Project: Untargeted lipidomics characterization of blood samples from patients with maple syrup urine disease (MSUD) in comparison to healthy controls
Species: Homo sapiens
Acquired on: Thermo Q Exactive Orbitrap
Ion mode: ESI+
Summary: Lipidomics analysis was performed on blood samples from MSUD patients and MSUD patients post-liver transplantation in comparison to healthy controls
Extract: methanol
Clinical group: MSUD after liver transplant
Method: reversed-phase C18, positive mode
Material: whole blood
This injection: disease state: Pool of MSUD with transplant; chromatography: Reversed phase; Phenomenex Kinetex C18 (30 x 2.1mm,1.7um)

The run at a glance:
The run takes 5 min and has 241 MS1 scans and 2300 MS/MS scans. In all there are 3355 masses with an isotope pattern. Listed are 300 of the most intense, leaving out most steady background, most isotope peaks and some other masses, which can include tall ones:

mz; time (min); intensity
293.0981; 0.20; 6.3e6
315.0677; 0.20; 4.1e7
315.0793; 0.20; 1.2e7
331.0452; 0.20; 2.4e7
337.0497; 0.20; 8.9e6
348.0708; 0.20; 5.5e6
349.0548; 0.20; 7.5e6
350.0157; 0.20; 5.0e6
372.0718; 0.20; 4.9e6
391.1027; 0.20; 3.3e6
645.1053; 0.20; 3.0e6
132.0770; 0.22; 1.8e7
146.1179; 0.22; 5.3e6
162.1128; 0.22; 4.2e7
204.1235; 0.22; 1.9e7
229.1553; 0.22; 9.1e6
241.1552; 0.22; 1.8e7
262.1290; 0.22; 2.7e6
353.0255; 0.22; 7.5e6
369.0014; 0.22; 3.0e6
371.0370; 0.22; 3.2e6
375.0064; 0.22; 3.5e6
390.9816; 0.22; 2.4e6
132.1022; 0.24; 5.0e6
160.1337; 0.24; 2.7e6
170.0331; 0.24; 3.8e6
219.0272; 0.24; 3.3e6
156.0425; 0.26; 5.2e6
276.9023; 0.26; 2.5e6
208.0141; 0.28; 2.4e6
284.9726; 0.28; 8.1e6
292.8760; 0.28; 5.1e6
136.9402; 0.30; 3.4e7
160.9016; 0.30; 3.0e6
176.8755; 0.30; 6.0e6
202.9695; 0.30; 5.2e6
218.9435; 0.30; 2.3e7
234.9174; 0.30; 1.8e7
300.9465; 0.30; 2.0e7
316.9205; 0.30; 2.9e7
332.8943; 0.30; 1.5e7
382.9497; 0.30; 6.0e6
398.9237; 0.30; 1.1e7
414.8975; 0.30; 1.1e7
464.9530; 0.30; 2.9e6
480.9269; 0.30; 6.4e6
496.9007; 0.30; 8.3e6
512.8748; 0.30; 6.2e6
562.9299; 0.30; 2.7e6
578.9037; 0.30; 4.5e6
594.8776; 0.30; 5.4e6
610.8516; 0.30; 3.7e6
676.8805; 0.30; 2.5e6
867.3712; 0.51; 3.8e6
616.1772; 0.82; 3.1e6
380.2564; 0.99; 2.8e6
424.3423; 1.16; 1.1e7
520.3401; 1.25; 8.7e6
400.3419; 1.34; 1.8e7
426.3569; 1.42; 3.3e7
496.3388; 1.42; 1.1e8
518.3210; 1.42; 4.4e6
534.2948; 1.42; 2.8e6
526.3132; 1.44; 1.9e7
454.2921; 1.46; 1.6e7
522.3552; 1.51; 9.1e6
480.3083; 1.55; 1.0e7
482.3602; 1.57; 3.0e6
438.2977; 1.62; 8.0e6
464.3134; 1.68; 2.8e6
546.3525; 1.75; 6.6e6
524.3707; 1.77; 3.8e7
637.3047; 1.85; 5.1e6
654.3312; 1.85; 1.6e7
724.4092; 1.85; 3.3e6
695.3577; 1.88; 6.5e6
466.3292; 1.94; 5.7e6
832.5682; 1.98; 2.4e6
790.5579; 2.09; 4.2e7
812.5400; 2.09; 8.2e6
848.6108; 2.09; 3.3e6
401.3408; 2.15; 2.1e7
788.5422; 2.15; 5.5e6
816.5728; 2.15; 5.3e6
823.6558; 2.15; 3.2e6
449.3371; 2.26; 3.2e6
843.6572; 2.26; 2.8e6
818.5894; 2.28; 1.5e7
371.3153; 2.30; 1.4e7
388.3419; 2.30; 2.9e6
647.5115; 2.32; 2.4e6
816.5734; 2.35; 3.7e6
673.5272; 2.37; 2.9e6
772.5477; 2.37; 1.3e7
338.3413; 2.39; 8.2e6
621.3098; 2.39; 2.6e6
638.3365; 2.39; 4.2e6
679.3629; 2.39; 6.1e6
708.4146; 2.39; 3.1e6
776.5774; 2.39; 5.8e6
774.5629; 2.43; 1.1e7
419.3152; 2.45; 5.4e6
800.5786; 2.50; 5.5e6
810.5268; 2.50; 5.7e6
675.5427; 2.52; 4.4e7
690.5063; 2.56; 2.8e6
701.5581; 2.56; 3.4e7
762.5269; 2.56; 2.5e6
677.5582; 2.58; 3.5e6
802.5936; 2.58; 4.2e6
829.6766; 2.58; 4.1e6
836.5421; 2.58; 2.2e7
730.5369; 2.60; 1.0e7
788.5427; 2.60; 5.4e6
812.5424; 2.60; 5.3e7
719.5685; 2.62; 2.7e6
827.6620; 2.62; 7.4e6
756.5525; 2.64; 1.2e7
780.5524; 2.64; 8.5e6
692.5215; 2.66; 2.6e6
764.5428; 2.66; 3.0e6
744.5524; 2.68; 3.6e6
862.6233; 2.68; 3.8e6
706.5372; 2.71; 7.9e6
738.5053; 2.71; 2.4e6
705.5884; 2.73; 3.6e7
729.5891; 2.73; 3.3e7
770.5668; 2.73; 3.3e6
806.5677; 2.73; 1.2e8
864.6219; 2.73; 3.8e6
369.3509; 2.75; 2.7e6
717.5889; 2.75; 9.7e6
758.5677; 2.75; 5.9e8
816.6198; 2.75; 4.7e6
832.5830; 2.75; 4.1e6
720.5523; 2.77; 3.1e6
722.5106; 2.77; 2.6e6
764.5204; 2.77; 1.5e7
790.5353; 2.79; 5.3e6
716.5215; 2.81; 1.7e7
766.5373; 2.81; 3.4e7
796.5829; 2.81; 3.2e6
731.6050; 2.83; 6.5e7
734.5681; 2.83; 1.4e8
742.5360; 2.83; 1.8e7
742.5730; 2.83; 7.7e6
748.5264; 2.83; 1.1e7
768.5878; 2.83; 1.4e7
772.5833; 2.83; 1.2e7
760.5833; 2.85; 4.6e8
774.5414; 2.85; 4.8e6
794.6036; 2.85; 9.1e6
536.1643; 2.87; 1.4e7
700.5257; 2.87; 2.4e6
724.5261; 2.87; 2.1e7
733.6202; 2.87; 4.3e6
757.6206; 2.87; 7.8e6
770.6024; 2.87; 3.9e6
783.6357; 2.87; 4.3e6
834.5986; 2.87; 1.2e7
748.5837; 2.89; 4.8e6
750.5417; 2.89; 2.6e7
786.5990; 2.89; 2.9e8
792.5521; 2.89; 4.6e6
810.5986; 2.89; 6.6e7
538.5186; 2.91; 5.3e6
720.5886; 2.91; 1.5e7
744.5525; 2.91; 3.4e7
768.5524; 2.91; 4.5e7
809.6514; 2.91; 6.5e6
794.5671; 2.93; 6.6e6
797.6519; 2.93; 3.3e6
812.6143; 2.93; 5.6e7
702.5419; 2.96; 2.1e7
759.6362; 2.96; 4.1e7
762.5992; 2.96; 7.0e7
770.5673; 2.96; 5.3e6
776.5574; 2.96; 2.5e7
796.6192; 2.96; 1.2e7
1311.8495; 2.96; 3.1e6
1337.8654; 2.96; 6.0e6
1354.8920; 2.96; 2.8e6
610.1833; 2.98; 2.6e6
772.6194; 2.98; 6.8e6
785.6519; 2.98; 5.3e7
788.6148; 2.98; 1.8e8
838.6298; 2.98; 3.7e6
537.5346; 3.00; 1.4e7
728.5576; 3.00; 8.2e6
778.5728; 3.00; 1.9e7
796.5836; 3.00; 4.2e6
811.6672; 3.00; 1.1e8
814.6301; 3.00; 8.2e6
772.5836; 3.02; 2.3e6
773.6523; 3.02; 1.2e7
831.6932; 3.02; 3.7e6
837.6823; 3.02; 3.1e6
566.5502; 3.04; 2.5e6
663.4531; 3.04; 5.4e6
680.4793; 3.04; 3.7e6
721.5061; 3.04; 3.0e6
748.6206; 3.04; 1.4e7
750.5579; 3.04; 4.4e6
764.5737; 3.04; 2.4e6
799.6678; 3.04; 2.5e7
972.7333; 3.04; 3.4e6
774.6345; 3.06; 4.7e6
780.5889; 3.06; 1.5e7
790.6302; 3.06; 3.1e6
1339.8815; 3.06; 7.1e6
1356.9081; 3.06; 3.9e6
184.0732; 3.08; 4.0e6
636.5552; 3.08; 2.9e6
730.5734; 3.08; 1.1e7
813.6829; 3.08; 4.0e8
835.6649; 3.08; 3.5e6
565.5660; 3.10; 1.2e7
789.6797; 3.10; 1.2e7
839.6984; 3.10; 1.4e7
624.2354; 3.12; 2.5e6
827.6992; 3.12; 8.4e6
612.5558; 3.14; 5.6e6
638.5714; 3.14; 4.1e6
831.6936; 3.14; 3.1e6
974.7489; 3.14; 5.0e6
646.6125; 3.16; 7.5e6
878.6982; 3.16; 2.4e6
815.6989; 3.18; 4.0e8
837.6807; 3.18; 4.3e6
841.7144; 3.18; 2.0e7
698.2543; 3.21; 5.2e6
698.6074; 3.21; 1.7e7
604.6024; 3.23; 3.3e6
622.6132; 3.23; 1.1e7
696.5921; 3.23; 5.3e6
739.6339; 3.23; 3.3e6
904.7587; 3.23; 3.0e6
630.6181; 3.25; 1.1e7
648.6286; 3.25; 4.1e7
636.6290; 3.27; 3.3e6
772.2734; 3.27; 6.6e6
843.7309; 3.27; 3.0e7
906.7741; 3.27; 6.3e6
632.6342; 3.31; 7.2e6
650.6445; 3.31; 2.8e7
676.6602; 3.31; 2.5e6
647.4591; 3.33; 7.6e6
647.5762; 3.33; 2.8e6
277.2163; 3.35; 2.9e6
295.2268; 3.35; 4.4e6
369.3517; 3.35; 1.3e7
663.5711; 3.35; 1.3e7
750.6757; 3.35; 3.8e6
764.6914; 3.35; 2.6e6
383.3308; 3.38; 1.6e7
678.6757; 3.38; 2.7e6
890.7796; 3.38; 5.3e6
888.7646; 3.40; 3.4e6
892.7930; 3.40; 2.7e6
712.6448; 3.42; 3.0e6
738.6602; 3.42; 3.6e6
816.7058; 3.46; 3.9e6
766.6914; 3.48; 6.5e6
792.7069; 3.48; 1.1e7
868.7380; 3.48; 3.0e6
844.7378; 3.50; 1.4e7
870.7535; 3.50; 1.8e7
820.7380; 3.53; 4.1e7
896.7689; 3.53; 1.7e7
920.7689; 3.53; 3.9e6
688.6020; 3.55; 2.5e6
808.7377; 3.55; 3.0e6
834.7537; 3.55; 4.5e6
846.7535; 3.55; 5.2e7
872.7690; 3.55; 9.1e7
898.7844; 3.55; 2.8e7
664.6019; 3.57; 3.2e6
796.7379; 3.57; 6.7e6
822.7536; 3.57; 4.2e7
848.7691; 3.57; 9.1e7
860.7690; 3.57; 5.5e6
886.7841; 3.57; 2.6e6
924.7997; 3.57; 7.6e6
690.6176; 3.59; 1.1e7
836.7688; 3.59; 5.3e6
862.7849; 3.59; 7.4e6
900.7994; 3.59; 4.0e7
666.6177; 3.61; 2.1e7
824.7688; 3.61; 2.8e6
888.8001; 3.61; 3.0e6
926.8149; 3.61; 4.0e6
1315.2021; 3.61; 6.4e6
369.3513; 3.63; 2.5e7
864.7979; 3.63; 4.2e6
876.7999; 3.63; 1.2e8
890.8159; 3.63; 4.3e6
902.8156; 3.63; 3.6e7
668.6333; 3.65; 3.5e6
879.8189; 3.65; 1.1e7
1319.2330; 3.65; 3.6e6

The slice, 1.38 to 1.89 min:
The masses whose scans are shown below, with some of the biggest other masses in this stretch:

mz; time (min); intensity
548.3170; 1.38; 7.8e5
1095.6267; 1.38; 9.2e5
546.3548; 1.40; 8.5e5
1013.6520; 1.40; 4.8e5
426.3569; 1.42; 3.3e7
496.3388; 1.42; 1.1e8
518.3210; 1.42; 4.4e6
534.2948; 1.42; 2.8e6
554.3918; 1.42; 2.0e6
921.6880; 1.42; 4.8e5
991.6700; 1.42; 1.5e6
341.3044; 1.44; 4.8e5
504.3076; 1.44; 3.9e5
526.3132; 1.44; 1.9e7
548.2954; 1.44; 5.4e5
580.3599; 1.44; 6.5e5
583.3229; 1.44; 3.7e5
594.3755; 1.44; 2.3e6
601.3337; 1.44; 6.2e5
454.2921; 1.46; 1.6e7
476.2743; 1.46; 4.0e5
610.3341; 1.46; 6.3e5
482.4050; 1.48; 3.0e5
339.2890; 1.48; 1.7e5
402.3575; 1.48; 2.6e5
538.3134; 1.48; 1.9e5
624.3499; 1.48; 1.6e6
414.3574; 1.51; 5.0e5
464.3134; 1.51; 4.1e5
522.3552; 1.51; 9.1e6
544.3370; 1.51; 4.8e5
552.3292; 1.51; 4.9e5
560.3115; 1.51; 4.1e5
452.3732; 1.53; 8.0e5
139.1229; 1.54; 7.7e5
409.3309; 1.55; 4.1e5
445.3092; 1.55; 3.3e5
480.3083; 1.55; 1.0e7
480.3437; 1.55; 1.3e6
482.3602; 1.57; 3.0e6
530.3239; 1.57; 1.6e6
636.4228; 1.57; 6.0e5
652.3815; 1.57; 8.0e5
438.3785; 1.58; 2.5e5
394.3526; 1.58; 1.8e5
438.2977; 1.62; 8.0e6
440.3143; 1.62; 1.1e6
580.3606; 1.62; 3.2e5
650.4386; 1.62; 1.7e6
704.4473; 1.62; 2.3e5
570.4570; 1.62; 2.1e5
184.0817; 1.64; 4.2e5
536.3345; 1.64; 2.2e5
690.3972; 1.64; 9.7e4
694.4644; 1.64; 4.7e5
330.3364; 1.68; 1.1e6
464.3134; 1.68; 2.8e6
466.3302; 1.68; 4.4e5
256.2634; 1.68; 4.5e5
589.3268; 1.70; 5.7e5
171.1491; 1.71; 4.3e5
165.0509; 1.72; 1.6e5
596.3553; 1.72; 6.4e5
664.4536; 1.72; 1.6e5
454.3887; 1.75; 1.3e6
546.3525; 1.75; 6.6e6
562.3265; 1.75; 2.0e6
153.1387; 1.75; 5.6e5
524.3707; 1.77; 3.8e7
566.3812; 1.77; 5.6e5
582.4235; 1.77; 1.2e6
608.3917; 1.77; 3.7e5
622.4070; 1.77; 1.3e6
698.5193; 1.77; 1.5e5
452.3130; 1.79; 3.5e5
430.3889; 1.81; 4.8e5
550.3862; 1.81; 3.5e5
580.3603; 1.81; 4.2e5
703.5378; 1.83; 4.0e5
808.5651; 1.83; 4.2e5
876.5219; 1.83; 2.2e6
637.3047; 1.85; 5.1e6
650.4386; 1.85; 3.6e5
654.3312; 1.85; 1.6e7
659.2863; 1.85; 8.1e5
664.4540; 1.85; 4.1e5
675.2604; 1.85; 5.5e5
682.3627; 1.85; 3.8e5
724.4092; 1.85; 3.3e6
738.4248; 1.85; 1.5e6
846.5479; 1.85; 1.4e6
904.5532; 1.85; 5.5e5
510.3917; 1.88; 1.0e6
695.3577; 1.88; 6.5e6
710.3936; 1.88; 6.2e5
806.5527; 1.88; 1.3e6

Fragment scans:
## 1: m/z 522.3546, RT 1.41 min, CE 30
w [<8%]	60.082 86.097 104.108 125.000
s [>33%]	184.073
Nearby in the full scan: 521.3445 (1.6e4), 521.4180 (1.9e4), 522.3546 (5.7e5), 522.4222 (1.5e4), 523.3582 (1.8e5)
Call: Ion formula C26H53NO7P+; adduct and structure open. Likely class: Glycerophospholipids.
Peak assignments: 184.073 = C5H15NO4P+; 86.097 = C5H12N+

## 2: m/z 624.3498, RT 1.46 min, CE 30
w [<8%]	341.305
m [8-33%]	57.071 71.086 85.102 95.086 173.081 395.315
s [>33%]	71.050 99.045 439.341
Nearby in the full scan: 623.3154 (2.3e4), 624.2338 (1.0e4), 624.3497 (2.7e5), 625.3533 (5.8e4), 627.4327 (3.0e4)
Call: Ion formula C29H55NO11P+; adduct and structure open. Likely class: Glycerophospholipids.
Peak assignments: 173.081 = C8H13O4+; 99.045 = C5H7O2+; 95.086 = C7H11+; 85.102 = C6H13+; 71.086 = C5H11+; 71.050 = C4H7O+; 57.071 = C4H9+

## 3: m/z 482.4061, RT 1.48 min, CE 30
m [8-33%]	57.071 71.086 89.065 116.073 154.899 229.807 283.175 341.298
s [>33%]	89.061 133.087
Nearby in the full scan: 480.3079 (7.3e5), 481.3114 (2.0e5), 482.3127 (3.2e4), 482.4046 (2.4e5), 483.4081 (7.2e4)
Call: Ion C25H56NO7+, likely [M+NH4]+ of C25H52O7; structure open. Likely class: Organooxygen compounds. A better scan would help confirm this.
Structure candidates for C25H52O7 [M+NH4]+, most likely first: CCCCCCCCCCCCCOCCOCCOCCOCCOCCOCCO 0.34; none of these 0.66
Peak assignments: 71.086 = C5H11+; 57.071 = C4H9+

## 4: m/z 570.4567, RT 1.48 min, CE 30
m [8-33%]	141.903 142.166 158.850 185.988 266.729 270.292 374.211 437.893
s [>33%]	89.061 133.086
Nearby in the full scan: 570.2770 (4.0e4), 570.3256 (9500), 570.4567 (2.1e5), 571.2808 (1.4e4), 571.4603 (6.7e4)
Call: Ion formula probably C29H64NO9+.
Peak assignments: 133.086 = C6H13O3+; 89.061 = C4H9O2+

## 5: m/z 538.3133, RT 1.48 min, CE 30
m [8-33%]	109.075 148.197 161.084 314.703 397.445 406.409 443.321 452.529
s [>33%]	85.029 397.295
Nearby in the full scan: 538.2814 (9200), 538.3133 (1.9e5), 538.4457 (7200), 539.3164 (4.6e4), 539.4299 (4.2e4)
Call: Tentatively the lipid PE 20:1;O (C25H48NO9P, [M+H]+).
Peak assignments: 397.295 = C23H41O5+; 161.084 = C10H11NO+•; 85.029 = C4H5O2+

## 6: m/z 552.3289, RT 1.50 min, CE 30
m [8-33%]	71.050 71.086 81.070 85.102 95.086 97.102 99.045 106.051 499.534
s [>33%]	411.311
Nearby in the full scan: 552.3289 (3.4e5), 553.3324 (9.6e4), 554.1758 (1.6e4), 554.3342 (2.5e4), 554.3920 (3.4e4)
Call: Ion formula C26H51NO9P+; adduct and structure open.
Peak assignments: 411.311 = C24H43O5+; 106.051 = C3H8NO3+; 99.045 = C5H7O2+; 97.102 = C7H13+; 95.086 = C7H11+; 85.102 = C6H13+; 81.070 = C6H9+; 71.086 = C5H11+; 71.050 = C4H7O+

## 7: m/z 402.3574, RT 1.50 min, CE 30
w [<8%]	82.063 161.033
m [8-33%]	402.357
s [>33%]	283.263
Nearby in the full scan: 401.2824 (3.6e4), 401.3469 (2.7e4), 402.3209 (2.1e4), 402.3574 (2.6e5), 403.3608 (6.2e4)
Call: Ion formula probably C23H48NO4+.
Structure candidates, most likely first: 2-hexadecanoyloxyethyl-bis(2-hydroxyethyl)-methylazanium, CCCCCCCCCCCCCCCC(=O)OCC[N+](C)(CCO)CCO as [M]+ 0.05; CCCCCCCCCCCCCCCC(=O)OCCN(C)CCOCCO as [M+H]+ (in silico) 0.04; 12-(oxan-2-yloxy)octadecanoic acid, CCCCCCC(CCCCCCCCCCC(=O)O)OC1CCCCO1 as [M+NH4]+ 0.04; none of these 0.87
Peak assignments: 402.357 = C23H48NO4+ precursor; 283.263 = C18H35O2+

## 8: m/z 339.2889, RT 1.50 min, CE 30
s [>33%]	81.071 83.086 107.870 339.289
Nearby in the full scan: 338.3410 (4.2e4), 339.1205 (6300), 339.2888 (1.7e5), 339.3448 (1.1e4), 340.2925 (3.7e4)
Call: Ion formula C21H39O3+; adduct and structure open. Possibly formed in the source.
Peak assignments: 339.289 = C21H39O3+ precursor; 83.086 = C6H11+; 81.071 = C6H9+

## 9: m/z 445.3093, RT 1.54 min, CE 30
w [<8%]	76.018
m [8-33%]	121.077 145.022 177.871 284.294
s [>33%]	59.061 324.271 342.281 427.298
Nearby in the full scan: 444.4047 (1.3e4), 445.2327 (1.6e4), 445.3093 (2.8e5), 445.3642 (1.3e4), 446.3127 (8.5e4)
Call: Low-mass fragments fit 121.077 C7H9N2+, 59.061 C2H7N2+.

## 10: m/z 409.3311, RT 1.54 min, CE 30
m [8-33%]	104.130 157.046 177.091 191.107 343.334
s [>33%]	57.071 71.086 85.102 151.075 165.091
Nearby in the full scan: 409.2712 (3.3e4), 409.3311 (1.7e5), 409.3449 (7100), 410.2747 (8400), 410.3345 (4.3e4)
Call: Ion formula probably C25H45O4+.
Peak assignments: 191.107 = C12H15O2+; 177.091 = C11H13O2+; 165.091 = C10H13O2+; 151.075 = C9H11O2+; 85.102 = C6H13+; 71.086 = C5H11+; 57.071 = C4H9+

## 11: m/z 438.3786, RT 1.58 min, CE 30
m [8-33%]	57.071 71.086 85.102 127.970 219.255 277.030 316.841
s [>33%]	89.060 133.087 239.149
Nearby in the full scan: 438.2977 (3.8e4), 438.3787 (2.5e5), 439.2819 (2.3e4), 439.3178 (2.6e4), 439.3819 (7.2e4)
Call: Ion C23H52NO6+, likely [M+NH4]+ of C23H48O6; structure open. Likely class: Organooxygen compounds.
Structure candidates for C23H48O6 [M+NH4]+, most likely first: 2-[2-[2-[2-(2-tridecoxyethoxy)ethoxy]ethoxy]ethoxy]ethanol, CCCCCCCCCCCCCOCCOCCOCCOCCOCCO 0.28; none of these 0.72
Peak assignments: 239.149 = C10H23O6+; 85.102 = C6H13+; 71.086 = C5H11+; 57.071 = C4H9+

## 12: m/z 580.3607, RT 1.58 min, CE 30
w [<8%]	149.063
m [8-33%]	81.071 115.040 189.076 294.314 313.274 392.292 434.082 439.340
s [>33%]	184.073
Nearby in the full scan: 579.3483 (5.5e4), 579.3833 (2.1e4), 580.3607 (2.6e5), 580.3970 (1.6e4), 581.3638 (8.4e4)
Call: Ion formula C28H55NO9P+; adduct and structure open. Likely class: Glycerophospholipids. A better scan would help confirm this.
Peak assignments: 313.274 = C19H37O3+; 189.076 = C8H13O5+; 184.073 = C5H15NO4P+; 115.040 = C5H7O3+; 81.071 = C6H9+

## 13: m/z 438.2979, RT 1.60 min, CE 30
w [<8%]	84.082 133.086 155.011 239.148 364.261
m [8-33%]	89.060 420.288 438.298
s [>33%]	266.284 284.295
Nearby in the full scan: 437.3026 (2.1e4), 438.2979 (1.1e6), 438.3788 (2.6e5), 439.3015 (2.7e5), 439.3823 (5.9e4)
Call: [M+H]+ of LPE O-16:1, C21H44NO6P; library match, given at the level the spectrum supports. (ether lysophosphatidylethanolamine).
Peak assignments: 438.298 = C21H45NO6P+ precursor; 420.288 = C21H43NO5P+ (H2O lost); 284.295 = C18H38NO+; 155.011 = C3H8O5P+; 84.082 = C5H10N+

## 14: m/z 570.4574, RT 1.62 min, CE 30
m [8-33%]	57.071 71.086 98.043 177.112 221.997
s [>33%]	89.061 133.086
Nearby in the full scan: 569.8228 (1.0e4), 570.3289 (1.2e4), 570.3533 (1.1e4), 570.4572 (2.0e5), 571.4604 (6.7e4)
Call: [M+NH4]+ of C29H60O9; a weak lead is CCCCCCCCCCCCCOCCOCCOCCOCCOCCOCCOCCOCCO or something close to it.
Structure candidates for C29H60O9 [M+NH4]+, most likely first: CCCCCCCCCCCCCOCCOCCOCCOCCOCCOCCOCCOCCO 0.33; CC(C)CCCCCCCCCCOCCOCCOCCOCCOCCOCCOCCOCCO 0.05; CCCCCCCCCCCC(C)OCCOCCOCCOCCOCCOCCOCCOCCO 0.04; none of these 0.58
Peak assignments: 177.112 = C8H17O4+; 133.086 = C6H13O3+; 89.061 = C4H9O2+; 71.086 = C5H11+; 57.071 = C4H9+

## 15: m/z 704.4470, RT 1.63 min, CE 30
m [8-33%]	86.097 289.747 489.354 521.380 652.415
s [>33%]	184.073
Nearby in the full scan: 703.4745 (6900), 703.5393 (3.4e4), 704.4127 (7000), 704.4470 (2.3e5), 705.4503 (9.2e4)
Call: Low-mass fragments fit 86.097 C5H12N+. Tentative formulas, best first: C38H62N3O9+ 0.08.

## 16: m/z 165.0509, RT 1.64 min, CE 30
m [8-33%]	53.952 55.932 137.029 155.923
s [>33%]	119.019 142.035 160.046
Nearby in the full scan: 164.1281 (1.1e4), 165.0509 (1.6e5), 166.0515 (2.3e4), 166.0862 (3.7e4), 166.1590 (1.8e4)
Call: Reads as magnesium adduct ion (MgC6H9N2O2+).

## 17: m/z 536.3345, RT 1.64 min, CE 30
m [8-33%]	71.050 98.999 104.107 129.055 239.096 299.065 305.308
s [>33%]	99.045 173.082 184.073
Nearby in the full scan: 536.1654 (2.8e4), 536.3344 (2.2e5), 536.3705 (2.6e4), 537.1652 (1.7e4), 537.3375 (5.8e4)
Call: Ion formula C26H51NO8P+; adduct and structure open. Likely class: Glycerophospholipids.
Peak assignments: 239.096 = C15H13NO2+•; 173.082 = C8H13O4+; 129.055 = C6H9O3+; 104.107 = C5H14NO+; 99.045 = C5H7O2+; 71.050 = C4H7O+

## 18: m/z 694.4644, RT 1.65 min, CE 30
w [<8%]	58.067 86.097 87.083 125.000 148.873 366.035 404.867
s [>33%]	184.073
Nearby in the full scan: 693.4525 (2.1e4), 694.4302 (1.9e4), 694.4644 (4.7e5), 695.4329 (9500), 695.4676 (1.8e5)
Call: Lipid PC 27:1;O2 (C35H69NO10P, [M]+); chains and positions are not fixed.
Peak assignments: 184.073 = C5H15NO4P+; 86.097 = C5H12N+

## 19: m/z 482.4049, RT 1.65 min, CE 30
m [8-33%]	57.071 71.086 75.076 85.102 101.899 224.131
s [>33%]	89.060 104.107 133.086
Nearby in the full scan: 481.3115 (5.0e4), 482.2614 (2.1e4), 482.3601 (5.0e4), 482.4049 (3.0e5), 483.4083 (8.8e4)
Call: Ion formula probably C25H56NO7+.
Peak assignments: 85.102 = C6H13+; 71.086 = C5H11+; 57.071 = C4H9+

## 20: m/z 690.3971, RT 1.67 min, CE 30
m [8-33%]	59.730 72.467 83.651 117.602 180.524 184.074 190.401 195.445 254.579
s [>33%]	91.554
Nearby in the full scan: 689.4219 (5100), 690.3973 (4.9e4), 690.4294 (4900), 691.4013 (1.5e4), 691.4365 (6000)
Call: Ion formula probably C34H61NO11P+. Much of the strong signal is not assigned to this ion.

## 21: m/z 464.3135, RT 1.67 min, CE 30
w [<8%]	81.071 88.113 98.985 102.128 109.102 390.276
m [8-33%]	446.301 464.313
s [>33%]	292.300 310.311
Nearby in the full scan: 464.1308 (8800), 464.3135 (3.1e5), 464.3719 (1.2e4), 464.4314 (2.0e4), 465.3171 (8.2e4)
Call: Lipid LPE O-18:2 (C23H46NO6P, [M+H]+), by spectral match. Double-bond position and branching are not determined. Class: ether lysophosphatidylethanolamine.
Peak assignments: 464.313 = C23H47NO6P+ precursor; 310.311 = C20H40NO+; 109.102 = C8H13+; 98.985 = H4O4P+; 81.071 = C6H9+

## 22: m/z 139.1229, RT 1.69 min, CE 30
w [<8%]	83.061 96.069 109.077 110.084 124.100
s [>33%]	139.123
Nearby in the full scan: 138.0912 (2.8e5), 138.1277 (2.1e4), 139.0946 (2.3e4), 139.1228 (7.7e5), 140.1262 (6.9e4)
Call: Ion C8H15N2+, likely [M+H]+ of C8H14N2; structure open.
Peak assignments: 139.123 = C8H15N2+ precursor; 109.077 = C6H9N2+ (C2H6 lost); 83.061 = C4H7N2+ (C4H8 lost)

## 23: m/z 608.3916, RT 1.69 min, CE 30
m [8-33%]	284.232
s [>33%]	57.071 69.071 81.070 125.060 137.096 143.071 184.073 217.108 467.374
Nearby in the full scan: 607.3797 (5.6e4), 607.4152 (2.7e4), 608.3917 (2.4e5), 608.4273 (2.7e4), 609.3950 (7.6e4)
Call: Ion formula probably C30H59NO9P+.
Peak assignments: 467.374 = C28H51O5+; 217.108 = C10H17O5+; 184.073 = C5H15NO4P+; 143.071 = C7H11O3+; 137.096 = C9H13O+; 125.060 = C7H9O2+; 81.070 = C6H9+; 69.071 = C5H9+; 57.071 = C4H9+

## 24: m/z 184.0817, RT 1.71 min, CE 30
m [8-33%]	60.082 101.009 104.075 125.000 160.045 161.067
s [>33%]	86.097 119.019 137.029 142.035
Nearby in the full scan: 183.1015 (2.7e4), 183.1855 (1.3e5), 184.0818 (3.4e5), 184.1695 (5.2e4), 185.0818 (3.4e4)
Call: Precursor loses C3H6 to 142.035. Low-mass fragments fit 86.097 C5H12N+, 60.082 C3H10N+.

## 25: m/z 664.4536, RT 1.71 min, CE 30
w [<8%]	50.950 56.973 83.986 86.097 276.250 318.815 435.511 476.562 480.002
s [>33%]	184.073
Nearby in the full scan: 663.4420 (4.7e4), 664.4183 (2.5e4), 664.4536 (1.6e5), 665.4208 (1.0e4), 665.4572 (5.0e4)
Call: Ion formula probably C34H67NO9P+.
Structure candidates, most likely first: COCCCCCCCCCCCC(=O)OCC(COP(=O)([O-])OCC[N+](C)(C)C)OC(=O)CCCCCCCCCCCOC as [M+H-H2O]+ 0.11; CCCCCCCCCCCCCCCC(=O)OCCC(COP(=O)(O)OCC[N+](C)(C)C)OC(=O)CCCCCCCC=O as [M]+ 0.05; none of these 0.84
Peak assignments: 184.073 = C5H15NO4P+; 86.097 = C5H12N+

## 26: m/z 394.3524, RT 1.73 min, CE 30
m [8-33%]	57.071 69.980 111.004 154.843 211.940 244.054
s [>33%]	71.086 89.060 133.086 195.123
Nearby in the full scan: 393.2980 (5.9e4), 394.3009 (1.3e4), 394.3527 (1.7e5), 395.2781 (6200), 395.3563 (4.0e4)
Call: Ion C21H48NO5+, likely [M+NH4]+ of C21H44O5; structure open. Likely class: Organooxygen compounds.
Structure candidates for C21H44O5 [M+NH4]+, most likely first: 2-[2-[2-(2-tridecoxyethoxy)ethoxy]ethoxy]ethanol, CCCCCCCCCCCCCOCCOCCOCCOCCO 0.48; none of these 0.52
Peak assignments: 195.123 = C8H19O5+; 71.086 = C5H11+; 57.071 = C4H9+

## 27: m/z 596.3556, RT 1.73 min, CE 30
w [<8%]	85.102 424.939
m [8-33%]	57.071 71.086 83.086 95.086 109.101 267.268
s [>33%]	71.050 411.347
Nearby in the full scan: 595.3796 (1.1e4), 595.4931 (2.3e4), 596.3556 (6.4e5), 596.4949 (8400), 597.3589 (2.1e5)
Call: Ion formula C28H55NO10P+; adduct and structure open. Likely class: Glycerophospholipids.
Peak assignments: 411.347 = C25H47O4+; 109.101 = C8H13+; 95.086 = C7H11+; 85.102 = C6H13+; 83.086 = C6H11+; 71.086 = C5H11+; 71.050 = C4H7O+; 57.071 = C4H9+

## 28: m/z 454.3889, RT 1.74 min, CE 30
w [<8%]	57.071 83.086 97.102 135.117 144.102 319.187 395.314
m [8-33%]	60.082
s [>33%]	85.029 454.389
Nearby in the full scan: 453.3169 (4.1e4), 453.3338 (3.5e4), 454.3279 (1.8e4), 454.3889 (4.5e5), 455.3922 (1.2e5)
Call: Ion formula C27H52NO4+; adduct and structure open. Likely class: Fatty Acyls.
Peak assignments: 454.389 = C27H52NO4+ precursor; 85.029 = C4H5O2+; 60.082 = C3H10N+

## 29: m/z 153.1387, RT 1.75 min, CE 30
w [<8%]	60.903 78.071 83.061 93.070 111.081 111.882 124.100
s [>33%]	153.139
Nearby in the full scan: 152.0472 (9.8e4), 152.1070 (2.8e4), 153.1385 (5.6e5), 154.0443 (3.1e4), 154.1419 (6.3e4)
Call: Ion formula C9H17N2+; adduct and structure open.
Peak assignments: 153.139 = C9H17N2+ precursor; 93.070 = C7H9+ (C2H8N2 lost); 83.061 = C4H7N2+ (C5H10 lost)

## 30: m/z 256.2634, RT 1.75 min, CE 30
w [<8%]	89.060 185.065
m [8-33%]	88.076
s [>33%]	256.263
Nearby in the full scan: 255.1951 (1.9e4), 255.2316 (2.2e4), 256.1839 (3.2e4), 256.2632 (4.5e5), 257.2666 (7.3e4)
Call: Ion formula C16H34NO+; adduct and structure open.

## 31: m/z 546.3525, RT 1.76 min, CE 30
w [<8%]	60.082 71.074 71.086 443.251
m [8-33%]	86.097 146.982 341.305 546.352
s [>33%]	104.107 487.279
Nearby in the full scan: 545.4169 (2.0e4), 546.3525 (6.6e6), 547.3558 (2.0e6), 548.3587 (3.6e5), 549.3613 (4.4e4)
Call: C26H54NO7P, seen as [M+Na]+: LPC 18:0. Branching and the place of the chain on the backbone are not determined.
Peak assignments: 546.352 = C26H54NNaO7P+ precursor; 146.982 = C2H5NaO4P+; 104.107 = C5H14NO+; 86.097 = C5H12N+

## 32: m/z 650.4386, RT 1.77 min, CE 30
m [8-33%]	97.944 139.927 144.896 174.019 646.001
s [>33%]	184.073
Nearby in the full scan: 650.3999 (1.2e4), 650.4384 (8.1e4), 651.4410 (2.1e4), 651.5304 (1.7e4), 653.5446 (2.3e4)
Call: Tentatively the lipid PC 25:1;O (C33H64NO9P, [M+H]+).
Peak assignments: 184.073 = C5H15NO4P+

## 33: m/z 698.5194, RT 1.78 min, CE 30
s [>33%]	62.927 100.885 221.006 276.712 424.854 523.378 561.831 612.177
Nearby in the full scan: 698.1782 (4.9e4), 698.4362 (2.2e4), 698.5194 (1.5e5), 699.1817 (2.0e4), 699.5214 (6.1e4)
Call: Reads as inorganic or metal-containing ion.

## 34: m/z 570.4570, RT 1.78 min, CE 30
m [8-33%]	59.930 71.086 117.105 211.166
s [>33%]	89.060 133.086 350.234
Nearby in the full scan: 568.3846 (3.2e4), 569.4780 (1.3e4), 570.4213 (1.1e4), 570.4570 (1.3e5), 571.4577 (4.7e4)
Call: Ion formula probably C29H64NO9+. A better scan would help confirm this.

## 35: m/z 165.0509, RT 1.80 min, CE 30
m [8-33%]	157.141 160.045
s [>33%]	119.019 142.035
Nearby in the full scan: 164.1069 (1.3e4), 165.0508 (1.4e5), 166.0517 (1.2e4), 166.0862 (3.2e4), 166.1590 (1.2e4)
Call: Reads as magnesium adduct ion (MgC6H9N2O2+).

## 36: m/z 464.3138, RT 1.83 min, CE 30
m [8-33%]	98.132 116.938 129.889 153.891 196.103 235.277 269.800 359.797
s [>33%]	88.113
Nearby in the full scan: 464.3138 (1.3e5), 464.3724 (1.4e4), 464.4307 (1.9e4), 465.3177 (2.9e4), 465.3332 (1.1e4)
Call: Ion formula C23H47NO6P+; adduct and structure open. A better scan would help confirm this. Much of the strong signal is not assigned to this ion.

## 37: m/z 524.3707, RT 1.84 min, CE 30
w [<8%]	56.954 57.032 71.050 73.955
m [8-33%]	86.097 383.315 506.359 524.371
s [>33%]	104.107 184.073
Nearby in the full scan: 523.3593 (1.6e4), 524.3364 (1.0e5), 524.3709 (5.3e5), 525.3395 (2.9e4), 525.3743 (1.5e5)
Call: Appears at about the same time as scan 31, and together they fit one molecule, C26H54NO7P, as [M+Na]+ there and [M+H]+ here. [M+H]+ of LPC 18:0, C26H54NO7P (rule-based lipid annotation). Branching and the place of the chain on the backbone are not determined.
Peak assignments: 524.371 = C26H55NO7P+ precursor; 184.073 = C5H15NO4P+; 104.107 = C5H14NO+; 86.097 = C5H12N+; 71.050 = C4H7O+

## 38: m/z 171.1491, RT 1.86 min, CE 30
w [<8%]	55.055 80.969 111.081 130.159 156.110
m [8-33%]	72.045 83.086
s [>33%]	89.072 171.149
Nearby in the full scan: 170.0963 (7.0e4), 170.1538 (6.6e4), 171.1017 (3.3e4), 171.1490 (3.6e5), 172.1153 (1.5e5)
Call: Ion C9H19N2O+, likely [M+H]+ of C9H18N2O; structure open.
Structure candidates for C9H18N2O [M+H]+, most likely first: 3-Cyclohexyl-1,1-dimethylurea, CN(C)C(=O)NC1CCCCC1 0.28; none of these 0.72
Peak assignments: 171.149 = C9H19N2O+ precursor; 111.081 = C7H11O+ (C2H8N2 lost); 89.072 = C3H9N2O+ (C6H10 lost); 83.086 = C6H11+ (C3H8N2O lost); 72.045 = C3H6NO+ (C6H13N lost); 55.055 = C4H7+

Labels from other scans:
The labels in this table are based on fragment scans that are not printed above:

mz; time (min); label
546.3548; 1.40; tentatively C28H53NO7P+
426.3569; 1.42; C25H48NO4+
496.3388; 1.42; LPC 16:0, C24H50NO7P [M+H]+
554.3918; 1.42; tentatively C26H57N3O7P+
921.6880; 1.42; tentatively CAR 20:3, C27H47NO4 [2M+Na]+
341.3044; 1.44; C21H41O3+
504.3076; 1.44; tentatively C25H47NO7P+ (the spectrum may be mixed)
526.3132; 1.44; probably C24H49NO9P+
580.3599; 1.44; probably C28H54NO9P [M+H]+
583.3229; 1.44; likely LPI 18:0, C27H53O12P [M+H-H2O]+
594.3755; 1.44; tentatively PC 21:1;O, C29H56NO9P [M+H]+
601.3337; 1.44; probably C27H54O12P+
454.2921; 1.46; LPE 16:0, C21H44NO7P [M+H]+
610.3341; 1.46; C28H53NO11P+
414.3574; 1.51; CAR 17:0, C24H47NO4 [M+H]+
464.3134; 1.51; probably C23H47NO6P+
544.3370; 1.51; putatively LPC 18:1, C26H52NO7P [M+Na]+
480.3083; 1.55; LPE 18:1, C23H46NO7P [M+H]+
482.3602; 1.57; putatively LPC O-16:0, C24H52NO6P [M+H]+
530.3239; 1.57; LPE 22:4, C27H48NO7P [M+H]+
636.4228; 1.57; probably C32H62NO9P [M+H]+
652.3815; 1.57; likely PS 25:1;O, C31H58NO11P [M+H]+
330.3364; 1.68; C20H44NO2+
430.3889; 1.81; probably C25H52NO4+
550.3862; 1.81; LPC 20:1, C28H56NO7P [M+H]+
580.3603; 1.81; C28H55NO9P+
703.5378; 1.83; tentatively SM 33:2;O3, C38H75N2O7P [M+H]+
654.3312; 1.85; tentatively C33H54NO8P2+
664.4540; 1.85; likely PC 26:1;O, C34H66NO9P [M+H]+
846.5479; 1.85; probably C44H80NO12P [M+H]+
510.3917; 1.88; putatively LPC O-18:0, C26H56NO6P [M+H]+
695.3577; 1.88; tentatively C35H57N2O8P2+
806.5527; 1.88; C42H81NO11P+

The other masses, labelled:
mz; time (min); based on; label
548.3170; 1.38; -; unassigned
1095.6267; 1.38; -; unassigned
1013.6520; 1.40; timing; probably [2M+Na]+ of the molecule that gives 496.3388 (LPC 16:0)
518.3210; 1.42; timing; probably [M+Na]+ of the molecule that gives 496.3388 (LPC 16:0)
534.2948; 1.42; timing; probably [M+K]+ of the molecule that gives 496.3388 (LPC 16:0)
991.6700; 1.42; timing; probably [2M+H]+ of the molecule that gives 496.3388 (LPC 16:0)
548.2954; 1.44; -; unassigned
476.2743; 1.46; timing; probably [M+Na]+ of the molecule that gives 454.2921 (LPE 16:0)
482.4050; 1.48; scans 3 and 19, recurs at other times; probably C25H52O7 [M+NH4]+ (perhaps background, or a peak's tail)
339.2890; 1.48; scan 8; C21H39O3+
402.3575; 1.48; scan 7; tentatively C23H48NO4+
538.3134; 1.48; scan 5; tentatively PE 20:1;O, C25H48NO9P [M+H]+
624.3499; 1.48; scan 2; C29H55NO11P+
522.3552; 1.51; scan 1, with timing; probably [M+H]+ of the molecule that gives 544.3370 (putatively LPC 18:1)
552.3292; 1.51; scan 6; C26H51NO9P+
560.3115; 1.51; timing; probably [M+K]+ of the molecule that gives 544.3370 (putatively LPC 18:1)
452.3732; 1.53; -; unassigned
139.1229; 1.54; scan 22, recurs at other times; probably C8H14N2 [M+H]+ (perhaps background, or a peak's tail)
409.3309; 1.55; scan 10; tentatively C25H45O4+
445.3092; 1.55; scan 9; unassigned
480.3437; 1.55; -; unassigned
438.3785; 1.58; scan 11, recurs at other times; probably C23H48O6 [M+NH4]+ (perhaps background, or a peak's tail)
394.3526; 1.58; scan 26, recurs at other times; probably C21H44O5 [M+NH4]+ (perhaps background, or a peak's tail)
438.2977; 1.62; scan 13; putatively LPE O-16:1, C21H44NO6P [M+H]+
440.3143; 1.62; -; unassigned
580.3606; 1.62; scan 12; probably C28H55NO9P+
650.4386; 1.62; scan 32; tentatively PC 25:1;O, C33H64NO9P [M+H]+
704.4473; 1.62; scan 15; unassigned
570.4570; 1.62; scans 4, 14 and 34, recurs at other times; tentatively CCCCCCCCCCCCCOCCOCCOCCOCCOCCOCCOCCOCCO or an isomer, C29H60O9 [M+NH4]+, usually a lab contaminant (perhaps background, or a peak's tail)
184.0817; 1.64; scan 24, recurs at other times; unassigned (perhaps background, or a peak's tail)
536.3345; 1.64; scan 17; C26H51NO8P+
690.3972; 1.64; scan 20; tentatively C34H61NO11P+ (the spectrum may be mixed)
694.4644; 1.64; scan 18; PC 27:1;O2, C35H69NO10P [M]+
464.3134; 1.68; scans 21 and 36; putatively LPE O-18:2, C23H46NO6P [M+H]+
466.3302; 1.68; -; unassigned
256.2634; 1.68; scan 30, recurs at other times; probably C16H34NO+ (perhaps background, or a peak's tail)
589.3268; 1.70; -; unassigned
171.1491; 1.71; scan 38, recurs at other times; probably C9H18N2O [M+H]+ (perhaps background, or a peak's tail)
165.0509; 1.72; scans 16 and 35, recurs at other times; probably a magnesium adduct ion (perhaps background, or a peak's tail)
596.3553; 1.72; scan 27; C28H55NO10P+
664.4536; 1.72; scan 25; tentatively C34H67NO9P+
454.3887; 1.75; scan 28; C27H52NO4+
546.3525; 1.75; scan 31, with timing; probably [M+Na]+ of the molecule that gives 524.3707 (LPC 18:0)
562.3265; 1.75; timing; probably [M+K]+ of the molecule that gives 524.3707 (LPC 18:0)
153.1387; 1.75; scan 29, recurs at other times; C9H17N2+ (perhaps background, or a peak's tail)
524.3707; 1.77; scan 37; LPC 18:0, C26H54NO7P [M+H]+
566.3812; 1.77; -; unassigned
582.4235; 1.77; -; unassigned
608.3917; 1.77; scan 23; tentatively C30H59NO9P+
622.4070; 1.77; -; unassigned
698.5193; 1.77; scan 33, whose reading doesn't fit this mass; unassigned
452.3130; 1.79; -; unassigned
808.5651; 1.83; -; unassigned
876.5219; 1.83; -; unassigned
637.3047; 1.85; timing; probably [M+H]+ of the molecule that gives 654.3312 (tentatively C33H50O8P2)
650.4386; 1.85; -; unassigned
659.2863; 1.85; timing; probably [M+Na]+ of the molecule that gives 654.3312 (tentatively C33H50O8P2)
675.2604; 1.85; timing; probably [M+K]+ of the molecule that gives 654.3312 (tentatively C33H50O8P2)
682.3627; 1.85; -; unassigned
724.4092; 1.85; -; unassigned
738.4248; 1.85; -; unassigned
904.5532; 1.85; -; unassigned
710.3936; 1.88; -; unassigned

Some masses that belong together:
- At 1.42 min, 5 masses probably come from one molecule, LPC 16:0 (C24H50NO7P): 496.3388 [M+H]+, 518.3210 [M+Na]+, 534.2948 [M+K]+, 991.6700 [2M+H]+ and 1013.6520 [2M+Na]+.
- At 1.46 min, 2 masses probably come from one molecule, LPE 16:0 (C21H44NO7P): 454.2921 [M+H]+ and 476.2743 [M+Na]+.
- At 1.51 min, 3 masses probably come from one molecule, putatively LPC 18:1 (C26H52NO7P): 544.3370 [M+Na]+, 522.3552 [M+H]+ and 560.3115 [M+K]+.
- At 1.77 min, 3 masses probably come from one molecule, LPC 18:0 (C26H54NO7P): 524.3707 [M+H]+, 546.3525 [M+Na]+ and 562.3265 [M+K]+.
- At 1.85 min, 4 masses probably come from one molecule, C33H50O8P2: 654.3312 [M+NH4]+, 637.3047 [M+H]+, 659.2863 [M+Na]+ and 675.2604 [M+K]+.